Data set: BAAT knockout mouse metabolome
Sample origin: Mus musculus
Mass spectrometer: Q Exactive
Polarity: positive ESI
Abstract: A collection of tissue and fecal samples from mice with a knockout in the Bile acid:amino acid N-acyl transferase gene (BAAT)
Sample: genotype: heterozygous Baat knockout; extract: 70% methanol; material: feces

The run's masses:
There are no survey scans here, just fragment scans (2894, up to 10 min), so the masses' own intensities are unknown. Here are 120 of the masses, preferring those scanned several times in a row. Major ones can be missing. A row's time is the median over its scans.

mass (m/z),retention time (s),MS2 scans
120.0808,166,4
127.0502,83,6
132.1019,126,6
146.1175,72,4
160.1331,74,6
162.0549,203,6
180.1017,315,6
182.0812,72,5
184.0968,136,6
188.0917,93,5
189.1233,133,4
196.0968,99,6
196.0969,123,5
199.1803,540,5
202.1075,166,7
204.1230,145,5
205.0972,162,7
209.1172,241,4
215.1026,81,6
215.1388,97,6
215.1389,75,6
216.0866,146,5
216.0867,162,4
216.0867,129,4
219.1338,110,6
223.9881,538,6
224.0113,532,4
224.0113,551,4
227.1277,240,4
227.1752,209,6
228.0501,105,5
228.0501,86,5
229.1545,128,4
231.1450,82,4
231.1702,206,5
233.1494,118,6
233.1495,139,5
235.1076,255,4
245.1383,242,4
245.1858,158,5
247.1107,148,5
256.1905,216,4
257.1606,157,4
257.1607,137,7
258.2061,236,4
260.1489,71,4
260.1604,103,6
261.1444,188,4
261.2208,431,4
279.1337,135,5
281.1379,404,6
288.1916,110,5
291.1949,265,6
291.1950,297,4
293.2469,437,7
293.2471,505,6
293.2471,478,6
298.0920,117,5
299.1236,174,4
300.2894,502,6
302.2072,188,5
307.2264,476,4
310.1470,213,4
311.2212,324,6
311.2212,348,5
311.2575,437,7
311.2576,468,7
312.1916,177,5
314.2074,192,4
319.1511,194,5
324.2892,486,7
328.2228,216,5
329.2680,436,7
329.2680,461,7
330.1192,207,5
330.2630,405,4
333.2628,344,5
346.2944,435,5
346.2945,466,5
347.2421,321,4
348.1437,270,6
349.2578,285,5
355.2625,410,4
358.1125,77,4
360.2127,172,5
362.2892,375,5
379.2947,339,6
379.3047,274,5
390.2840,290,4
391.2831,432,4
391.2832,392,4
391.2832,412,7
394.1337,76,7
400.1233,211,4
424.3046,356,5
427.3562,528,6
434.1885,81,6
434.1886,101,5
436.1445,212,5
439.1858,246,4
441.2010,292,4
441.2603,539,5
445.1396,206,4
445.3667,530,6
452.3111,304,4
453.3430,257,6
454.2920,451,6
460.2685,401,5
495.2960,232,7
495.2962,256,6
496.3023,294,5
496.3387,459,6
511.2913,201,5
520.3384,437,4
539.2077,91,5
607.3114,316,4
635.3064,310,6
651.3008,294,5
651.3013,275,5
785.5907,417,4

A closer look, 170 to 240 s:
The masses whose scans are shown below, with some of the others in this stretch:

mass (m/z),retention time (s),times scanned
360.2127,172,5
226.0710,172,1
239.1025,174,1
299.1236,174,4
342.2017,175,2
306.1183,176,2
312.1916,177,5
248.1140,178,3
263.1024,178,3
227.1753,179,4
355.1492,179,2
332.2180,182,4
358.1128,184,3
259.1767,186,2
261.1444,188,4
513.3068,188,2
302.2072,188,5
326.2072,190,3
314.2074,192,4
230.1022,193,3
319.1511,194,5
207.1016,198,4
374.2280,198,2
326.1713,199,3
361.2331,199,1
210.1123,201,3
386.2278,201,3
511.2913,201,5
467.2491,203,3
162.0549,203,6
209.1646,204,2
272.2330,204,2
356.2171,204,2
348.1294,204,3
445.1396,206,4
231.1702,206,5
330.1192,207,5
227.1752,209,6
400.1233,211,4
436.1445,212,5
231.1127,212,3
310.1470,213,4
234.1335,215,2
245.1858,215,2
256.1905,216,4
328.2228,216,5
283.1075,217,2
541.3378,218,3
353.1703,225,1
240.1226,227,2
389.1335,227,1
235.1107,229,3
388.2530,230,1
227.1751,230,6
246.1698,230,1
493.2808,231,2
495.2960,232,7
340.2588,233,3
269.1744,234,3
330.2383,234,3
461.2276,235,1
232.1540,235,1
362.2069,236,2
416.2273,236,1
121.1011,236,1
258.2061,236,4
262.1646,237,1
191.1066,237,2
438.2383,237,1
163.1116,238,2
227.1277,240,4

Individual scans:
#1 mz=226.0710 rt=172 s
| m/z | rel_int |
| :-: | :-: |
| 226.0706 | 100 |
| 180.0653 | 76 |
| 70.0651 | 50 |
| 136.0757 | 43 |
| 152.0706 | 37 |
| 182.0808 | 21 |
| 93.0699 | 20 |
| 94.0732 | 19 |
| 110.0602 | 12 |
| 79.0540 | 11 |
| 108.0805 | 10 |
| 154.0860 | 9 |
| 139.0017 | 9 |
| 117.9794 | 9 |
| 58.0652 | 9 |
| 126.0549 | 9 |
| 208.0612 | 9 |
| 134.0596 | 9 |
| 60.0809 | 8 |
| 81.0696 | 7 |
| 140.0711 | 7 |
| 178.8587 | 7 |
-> Ion C10H12NO5+, likely [M+H]+ of C10H11NO5; structure open. Estimated probability 0.76.

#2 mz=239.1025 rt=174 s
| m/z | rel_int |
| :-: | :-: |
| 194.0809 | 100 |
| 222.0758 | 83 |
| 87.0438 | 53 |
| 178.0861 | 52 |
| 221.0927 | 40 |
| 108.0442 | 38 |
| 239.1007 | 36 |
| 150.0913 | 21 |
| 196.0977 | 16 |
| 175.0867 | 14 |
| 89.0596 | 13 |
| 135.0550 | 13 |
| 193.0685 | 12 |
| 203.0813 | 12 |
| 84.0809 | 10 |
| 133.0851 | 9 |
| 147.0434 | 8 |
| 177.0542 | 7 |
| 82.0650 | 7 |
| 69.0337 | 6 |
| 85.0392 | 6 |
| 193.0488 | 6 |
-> The ion is C11H15N2O4+. Estimated probability 0.99.

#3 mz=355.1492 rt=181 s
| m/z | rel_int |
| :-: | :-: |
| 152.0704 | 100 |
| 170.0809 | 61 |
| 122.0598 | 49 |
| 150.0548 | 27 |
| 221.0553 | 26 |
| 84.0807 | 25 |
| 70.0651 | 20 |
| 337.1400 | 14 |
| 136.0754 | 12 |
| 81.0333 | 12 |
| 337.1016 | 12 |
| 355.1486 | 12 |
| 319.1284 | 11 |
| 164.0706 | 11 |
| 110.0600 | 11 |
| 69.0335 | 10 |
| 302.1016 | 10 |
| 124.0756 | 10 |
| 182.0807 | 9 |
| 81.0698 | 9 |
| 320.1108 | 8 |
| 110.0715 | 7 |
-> Best ion formula, uncertain: C16H23N2O7+. Estimated probability 0.50.

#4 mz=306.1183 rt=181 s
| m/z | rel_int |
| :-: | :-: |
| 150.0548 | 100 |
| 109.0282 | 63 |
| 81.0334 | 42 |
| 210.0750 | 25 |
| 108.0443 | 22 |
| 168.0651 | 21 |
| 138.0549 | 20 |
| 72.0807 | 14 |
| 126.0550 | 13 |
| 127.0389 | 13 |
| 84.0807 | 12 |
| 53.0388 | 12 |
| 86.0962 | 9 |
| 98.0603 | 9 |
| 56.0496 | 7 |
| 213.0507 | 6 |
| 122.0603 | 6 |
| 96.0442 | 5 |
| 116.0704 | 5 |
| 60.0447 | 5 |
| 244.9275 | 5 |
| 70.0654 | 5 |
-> Ion C12H20NO8+, likely [M+H]+ of C12H19NO8; structure open. Estimated probability 0.96. Likely class: Organooxygen compounds.

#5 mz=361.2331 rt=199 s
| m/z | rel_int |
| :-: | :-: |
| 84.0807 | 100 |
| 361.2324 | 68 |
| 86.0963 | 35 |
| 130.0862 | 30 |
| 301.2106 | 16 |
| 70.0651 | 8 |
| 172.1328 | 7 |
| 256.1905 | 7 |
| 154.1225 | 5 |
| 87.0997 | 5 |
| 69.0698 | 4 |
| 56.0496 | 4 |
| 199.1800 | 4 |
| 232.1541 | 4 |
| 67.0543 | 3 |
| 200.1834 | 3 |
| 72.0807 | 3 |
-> Ion C17H33N2O6+, likely [M+H]+ of C17H32N2O6; structure open. Estimated probability 0.90.

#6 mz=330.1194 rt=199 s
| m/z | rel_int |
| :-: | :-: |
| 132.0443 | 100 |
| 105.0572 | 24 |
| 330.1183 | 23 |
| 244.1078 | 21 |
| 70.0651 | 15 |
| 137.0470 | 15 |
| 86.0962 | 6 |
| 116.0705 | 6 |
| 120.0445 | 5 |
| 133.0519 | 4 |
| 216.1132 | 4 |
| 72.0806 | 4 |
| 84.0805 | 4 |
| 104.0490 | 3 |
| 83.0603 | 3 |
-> Ion C15H16N5O4+, likely [M+H]+ of C15H15N5O4; structure open. Estimated probability 0.77.

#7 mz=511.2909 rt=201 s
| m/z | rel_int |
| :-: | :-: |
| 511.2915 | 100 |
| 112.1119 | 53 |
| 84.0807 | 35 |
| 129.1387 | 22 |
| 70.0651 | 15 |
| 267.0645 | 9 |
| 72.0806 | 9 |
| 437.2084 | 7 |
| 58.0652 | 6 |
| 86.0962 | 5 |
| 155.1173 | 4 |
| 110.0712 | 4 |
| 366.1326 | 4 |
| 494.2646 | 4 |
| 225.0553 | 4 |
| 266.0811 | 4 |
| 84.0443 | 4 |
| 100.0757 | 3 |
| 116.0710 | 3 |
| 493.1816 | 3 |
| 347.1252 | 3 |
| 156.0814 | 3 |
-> Best ion formula, uncertain: C28H39N4O5+. Another ion of the same compound would help confirm this. Estimated probability 0.67.

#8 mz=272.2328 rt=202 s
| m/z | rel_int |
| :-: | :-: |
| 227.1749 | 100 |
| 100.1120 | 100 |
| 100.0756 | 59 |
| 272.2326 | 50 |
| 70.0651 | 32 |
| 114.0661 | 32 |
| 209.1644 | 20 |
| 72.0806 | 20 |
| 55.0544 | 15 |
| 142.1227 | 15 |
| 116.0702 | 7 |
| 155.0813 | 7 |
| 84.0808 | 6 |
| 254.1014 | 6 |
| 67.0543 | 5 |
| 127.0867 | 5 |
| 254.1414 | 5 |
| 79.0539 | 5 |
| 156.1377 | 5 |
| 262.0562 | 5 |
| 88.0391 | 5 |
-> Ion C14H30N3O2+, likely [M+H]+ of C14H29N3O2; structure open. This scan alone may not settle the call. Estimated probability 0.76.
Chance of each structure for C14H29N3O2 [M+H]+:
CCCCC(=O)NCCCCNCCCNC(C)=O (in silico) (13%)
CCCCC(=O)NCCCNCCCCNC(C)=O (in silico) (4%)
other (83%)

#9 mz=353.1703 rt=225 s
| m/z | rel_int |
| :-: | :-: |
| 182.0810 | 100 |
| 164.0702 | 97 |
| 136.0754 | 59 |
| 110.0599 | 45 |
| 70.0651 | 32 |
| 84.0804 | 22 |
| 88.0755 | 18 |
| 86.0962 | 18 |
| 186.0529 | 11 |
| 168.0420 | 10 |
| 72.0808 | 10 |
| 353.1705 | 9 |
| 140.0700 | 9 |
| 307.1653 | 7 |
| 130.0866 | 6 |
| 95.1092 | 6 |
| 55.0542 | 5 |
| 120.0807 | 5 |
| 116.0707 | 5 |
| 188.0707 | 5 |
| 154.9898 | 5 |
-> Best ion formula, uncertain: C17H25N2O6+. Another ion of the same compound would help confirm this. Estimated probability 0.70.

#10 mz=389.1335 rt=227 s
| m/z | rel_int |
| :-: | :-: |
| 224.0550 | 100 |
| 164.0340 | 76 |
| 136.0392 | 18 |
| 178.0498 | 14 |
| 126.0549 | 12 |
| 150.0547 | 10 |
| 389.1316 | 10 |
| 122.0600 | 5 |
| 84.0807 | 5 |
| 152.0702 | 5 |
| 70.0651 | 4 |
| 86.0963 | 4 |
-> Ion C19H21N2O7+, likely [M+H]+ of C19H20N2O7; structure open. Estimated probability 0.96. Likely class: Carboxylic acids and derivatives.

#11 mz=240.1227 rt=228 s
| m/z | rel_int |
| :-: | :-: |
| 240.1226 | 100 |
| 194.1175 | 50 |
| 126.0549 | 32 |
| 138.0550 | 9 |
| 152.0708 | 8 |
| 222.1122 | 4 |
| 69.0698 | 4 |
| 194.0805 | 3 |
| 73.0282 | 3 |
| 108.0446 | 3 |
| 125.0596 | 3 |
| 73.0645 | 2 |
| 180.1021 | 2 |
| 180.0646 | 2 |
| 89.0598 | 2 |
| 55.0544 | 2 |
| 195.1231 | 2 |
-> Ion C12H18NO4+, likely [M+H]+ of C12H17NO4; structure open. Estimated probability 0.98.
Chance of each structure for C12H17NO4 [M+H]+:
Cc1c(O)c(=O)ccn1C(CC(C)C)C(=O)O (14%)
Cc1cc(O)cc(=O)n1C(CC(C)C)C(=O)O (10%)
CCC(C)C(C(=O)O)n1ccc(=O)c(O)c1C (4%)
other (72%)

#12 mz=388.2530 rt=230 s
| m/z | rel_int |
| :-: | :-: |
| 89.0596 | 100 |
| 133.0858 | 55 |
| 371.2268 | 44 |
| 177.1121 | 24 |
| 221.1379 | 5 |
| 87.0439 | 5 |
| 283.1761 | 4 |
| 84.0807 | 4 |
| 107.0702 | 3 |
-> C16H34O9, seen as [M+NH4]+; assigned to Octaethylene glycol, OCCOCCOCCOCCOCCOCCOCCOCCO. Estimated probability 0.91.
Chance of each structure for C16H34O9 [M+NH4]+:
Octaethylene glycol, OCCOCCOCCOCCOCCOCCOCCOCCO (91%)
other (9%)

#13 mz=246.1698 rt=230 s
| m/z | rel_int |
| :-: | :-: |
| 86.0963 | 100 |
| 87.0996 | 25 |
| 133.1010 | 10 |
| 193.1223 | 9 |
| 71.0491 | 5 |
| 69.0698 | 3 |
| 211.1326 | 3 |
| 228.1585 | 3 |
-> The ion is C12H24NO4+. Estimated probability 0.99.

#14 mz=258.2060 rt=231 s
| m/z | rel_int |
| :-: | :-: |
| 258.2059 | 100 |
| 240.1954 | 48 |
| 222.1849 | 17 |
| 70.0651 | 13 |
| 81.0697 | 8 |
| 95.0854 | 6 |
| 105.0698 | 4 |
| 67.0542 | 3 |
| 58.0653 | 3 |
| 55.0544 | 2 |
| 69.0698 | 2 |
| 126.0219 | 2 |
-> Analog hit: swainsonine | OC1CN2CCCC(O)C2C1O | [M+H]+ | delta +84.0939 | +C6H12. That gives C14H27NO3 ([M+H]+). The scaffold is a hypothesis.

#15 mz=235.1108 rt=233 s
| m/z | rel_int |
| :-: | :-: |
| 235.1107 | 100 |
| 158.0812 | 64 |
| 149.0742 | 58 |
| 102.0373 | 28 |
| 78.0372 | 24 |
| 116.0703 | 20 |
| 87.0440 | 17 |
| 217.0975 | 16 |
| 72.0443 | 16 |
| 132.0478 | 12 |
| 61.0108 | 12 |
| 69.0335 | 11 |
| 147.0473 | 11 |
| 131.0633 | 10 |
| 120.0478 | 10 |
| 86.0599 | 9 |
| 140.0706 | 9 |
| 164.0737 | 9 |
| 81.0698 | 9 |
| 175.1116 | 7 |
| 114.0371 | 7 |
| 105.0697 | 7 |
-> Ion C9H19N2O3S+, likely [M+H]+ of C9H18N2O3S; structure open. Estimated probability 0.92.
Chance of each structure for C9H18N2O3S [M+H]+:
CC(O)CC(=O)NCCC(=O)NCCS (in silico) (13%)
other (87%)

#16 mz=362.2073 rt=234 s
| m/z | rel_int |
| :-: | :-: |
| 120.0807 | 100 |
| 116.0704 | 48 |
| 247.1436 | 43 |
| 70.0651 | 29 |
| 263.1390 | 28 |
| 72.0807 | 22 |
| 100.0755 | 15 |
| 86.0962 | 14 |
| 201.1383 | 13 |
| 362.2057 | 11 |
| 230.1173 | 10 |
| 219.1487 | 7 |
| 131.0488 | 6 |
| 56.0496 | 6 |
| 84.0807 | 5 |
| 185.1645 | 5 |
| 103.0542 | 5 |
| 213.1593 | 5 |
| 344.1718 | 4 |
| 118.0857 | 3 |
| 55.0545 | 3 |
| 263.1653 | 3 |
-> Ion C19H28N3O4+, likely [M+H]+ of C19H27N3O4; structure open. Estimated probability 1.00.
Chance of each structure for C19H27N3O4 [M+H]+:
NCCCCC(=O)NC(Cc1ccccc1)C(=O)N1CCCC1C(=O)O (in silico) (17%)
Val-Phe-Pro, CC(C)C(N)C(=O)NC(Cc1ccccc1)C(=O)N1CCCC1C(=O)O (4%)
other (79%)

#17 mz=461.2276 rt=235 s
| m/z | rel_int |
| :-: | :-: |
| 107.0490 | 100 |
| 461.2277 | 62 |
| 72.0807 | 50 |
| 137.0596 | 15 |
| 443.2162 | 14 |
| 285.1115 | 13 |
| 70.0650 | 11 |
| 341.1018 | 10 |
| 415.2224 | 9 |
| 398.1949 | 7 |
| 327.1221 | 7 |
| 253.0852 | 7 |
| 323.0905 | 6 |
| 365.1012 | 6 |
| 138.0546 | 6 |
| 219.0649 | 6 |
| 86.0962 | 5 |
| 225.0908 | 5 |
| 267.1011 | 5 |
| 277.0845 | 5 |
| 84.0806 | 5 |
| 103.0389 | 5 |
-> C24H33N2O7+ fits the precursor's mass; [M+H]+ of C24H32N2O7. Structure not assigned.

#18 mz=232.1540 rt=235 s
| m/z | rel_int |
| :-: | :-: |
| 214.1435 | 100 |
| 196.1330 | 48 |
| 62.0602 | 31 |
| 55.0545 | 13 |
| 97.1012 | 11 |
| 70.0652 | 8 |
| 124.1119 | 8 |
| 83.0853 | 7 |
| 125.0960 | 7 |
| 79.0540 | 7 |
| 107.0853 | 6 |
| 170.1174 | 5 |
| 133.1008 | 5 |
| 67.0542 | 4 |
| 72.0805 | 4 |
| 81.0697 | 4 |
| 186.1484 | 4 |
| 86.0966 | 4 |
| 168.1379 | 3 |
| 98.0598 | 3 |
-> The ion is C11H22NO4+. Estimated probability 1.00.

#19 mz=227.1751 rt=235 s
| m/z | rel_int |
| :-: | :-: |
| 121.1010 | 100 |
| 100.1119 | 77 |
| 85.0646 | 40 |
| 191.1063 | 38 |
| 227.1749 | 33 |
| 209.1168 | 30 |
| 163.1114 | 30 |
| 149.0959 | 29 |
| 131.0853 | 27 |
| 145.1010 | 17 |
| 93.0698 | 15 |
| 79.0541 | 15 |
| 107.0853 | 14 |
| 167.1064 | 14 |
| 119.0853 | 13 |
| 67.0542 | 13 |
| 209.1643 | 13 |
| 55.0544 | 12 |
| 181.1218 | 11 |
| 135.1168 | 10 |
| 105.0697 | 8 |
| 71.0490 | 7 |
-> Best ion formula, uncertain: C12H23N2O2+. Estimated probability 0.69.

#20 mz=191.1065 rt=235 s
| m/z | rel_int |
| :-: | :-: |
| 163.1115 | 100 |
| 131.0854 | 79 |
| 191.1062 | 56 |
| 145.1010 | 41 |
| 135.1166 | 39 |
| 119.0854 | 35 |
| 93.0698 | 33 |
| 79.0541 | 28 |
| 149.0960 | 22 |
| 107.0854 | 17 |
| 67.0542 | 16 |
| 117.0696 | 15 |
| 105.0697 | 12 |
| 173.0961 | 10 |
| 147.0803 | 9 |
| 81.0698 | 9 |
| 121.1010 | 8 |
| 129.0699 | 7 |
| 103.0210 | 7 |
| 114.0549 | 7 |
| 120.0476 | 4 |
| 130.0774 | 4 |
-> The ion is C12H15O2+. Estimated probability 1.00.

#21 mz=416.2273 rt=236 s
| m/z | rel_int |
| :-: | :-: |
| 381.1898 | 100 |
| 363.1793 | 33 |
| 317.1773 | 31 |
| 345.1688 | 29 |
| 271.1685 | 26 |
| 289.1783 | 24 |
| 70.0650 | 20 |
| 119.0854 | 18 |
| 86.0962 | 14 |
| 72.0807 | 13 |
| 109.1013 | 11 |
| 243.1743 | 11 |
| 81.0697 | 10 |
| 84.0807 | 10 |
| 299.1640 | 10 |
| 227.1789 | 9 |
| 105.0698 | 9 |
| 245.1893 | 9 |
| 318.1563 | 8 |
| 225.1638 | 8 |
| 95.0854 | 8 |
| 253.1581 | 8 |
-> The ion is C20H34NO8+. Estimated probability 0.91.

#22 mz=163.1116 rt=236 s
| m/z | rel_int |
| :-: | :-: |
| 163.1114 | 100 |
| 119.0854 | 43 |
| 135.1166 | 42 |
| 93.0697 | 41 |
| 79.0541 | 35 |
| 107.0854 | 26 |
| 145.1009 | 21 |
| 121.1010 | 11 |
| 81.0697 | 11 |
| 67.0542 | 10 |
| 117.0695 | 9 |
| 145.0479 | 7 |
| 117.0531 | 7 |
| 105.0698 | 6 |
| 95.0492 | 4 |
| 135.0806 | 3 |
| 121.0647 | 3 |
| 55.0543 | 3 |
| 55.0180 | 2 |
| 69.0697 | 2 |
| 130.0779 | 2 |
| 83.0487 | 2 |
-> The ion is C11H15O+. Estimated probability 1.00.

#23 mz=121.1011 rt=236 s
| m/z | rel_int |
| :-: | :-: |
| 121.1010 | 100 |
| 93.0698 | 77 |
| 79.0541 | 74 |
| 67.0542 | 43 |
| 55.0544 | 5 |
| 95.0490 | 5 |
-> The ion is C9H13+. Estimated probability 1.00.

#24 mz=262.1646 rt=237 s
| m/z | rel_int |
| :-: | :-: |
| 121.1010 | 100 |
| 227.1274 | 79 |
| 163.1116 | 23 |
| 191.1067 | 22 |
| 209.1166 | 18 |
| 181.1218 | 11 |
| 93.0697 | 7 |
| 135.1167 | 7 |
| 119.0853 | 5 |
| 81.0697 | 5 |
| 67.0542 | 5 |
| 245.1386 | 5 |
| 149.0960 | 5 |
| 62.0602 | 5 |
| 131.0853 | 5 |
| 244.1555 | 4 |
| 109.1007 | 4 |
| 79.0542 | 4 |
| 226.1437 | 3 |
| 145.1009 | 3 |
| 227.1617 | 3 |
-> The ion is C12H24NO5+. Estimated probability 1.00.

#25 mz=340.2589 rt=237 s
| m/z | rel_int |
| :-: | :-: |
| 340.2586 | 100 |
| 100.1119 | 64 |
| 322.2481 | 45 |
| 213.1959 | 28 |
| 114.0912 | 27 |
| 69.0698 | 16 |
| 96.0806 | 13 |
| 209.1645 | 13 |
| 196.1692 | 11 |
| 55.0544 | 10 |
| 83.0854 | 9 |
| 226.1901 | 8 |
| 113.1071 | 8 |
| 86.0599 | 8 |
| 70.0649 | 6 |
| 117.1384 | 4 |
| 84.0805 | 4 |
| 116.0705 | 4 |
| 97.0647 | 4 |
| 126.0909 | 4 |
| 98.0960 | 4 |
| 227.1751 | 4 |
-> Ion C18H34N3O3+, likely [M+H]+ of C18H33N3O3; structure open. Estimated probability 0.77.
Chance of each structure for C18H33N3O3 [M+H]+:
O=C1CCCCCNC(=O)CCCCCNC(=O)CCCCCN1 (23%)
O=C1CCCCCNC(=O)CCCCC(=O)NCCCCCCN1 (in silico) (13%)
other (64%)

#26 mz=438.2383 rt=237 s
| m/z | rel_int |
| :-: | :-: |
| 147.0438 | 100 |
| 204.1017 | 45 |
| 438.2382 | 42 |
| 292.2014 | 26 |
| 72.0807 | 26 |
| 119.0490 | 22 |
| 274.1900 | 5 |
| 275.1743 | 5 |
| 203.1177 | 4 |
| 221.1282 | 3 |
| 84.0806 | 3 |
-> Formula C25H31N3O4, ion [M+H]+. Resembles Dicoumaroyl Spermidine (O=C(C=Cc1ccc(O)cc1)NCCCCNCCCNC(=O)C=Cc1ccc(O)cc1) but not peak for peak; possibly an isomer.

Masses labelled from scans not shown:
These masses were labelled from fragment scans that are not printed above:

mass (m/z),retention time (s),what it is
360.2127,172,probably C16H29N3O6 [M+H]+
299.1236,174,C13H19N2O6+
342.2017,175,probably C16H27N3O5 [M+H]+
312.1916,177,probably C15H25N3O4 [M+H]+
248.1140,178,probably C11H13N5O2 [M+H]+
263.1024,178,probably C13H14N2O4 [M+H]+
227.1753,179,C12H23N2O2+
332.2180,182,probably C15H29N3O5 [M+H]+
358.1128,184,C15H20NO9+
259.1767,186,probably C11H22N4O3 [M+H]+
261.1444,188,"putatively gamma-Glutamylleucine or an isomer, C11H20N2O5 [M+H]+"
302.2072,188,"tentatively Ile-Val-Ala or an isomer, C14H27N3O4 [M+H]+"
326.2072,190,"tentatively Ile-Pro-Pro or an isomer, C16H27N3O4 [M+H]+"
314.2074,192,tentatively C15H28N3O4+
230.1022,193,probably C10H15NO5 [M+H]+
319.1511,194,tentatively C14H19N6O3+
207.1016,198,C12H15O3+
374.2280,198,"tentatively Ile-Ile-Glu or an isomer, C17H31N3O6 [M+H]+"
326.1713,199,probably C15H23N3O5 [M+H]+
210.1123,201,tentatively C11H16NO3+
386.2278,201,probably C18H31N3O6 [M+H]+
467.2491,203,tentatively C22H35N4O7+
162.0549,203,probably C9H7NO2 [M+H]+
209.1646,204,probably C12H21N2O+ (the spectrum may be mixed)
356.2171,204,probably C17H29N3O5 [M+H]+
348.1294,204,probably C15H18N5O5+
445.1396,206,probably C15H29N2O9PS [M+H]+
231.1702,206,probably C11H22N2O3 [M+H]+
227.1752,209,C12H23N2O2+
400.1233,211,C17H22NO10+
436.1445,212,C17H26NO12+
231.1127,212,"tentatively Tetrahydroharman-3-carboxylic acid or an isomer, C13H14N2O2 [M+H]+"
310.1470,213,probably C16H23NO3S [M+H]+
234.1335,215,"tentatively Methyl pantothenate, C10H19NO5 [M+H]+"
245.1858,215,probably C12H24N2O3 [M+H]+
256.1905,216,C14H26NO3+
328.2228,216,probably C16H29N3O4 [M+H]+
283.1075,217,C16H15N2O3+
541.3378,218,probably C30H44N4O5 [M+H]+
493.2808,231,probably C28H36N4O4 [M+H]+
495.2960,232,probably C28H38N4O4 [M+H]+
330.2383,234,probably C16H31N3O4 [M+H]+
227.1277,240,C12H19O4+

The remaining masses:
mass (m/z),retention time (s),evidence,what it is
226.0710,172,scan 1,probably C10H11NO5 [M+H]+
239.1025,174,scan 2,C11H15N2O4+
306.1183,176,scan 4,probably C12H19NO8 [M+H]+
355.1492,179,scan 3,tentatively C16H23N2O7+
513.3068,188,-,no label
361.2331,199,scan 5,probably C17H32N2O6 [M+H]+
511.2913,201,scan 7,tentatively C28H39N4O5+
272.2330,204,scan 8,probably C14H29N3O2 [M+H]+
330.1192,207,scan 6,probably C15H15N5O4 [M+H]+
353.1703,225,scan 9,tentatively C17H25N2O6+
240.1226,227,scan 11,probably C12H17NO4 [M+H]+
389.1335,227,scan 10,probably C19H20N2O7 [M+H]+
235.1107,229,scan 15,probably C9H18N2O3S [M+H]+
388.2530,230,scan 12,"Octaethylene glycol, C16H34O9 [M+NH4]+, usually a lab contaminant"
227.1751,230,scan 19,tentatively C12H23N2O2+
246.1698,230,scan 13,C12H24NO4+
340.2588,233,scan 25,probably C18H33N3O3 [M+H]+
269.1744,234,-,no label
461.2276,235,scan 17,probably C24H32N2O7 [M+H]+
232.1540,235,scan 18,C11H22NO4+
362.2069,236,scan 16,probably C19H27N3O4 [M+H]+
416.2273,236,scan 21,C20H34NO8+
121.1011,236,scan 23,C9H13+
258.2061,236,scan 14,probably C14H27NO3 [M+H]+
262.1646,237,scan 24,C12H24NO5+
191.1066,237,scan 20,C12H15O2+
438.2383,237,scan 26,"tentatively Dicoumaroyl Spermidine or an isomer, C25H31N3O4 [M+H]+"
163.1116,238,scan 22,C11H15O+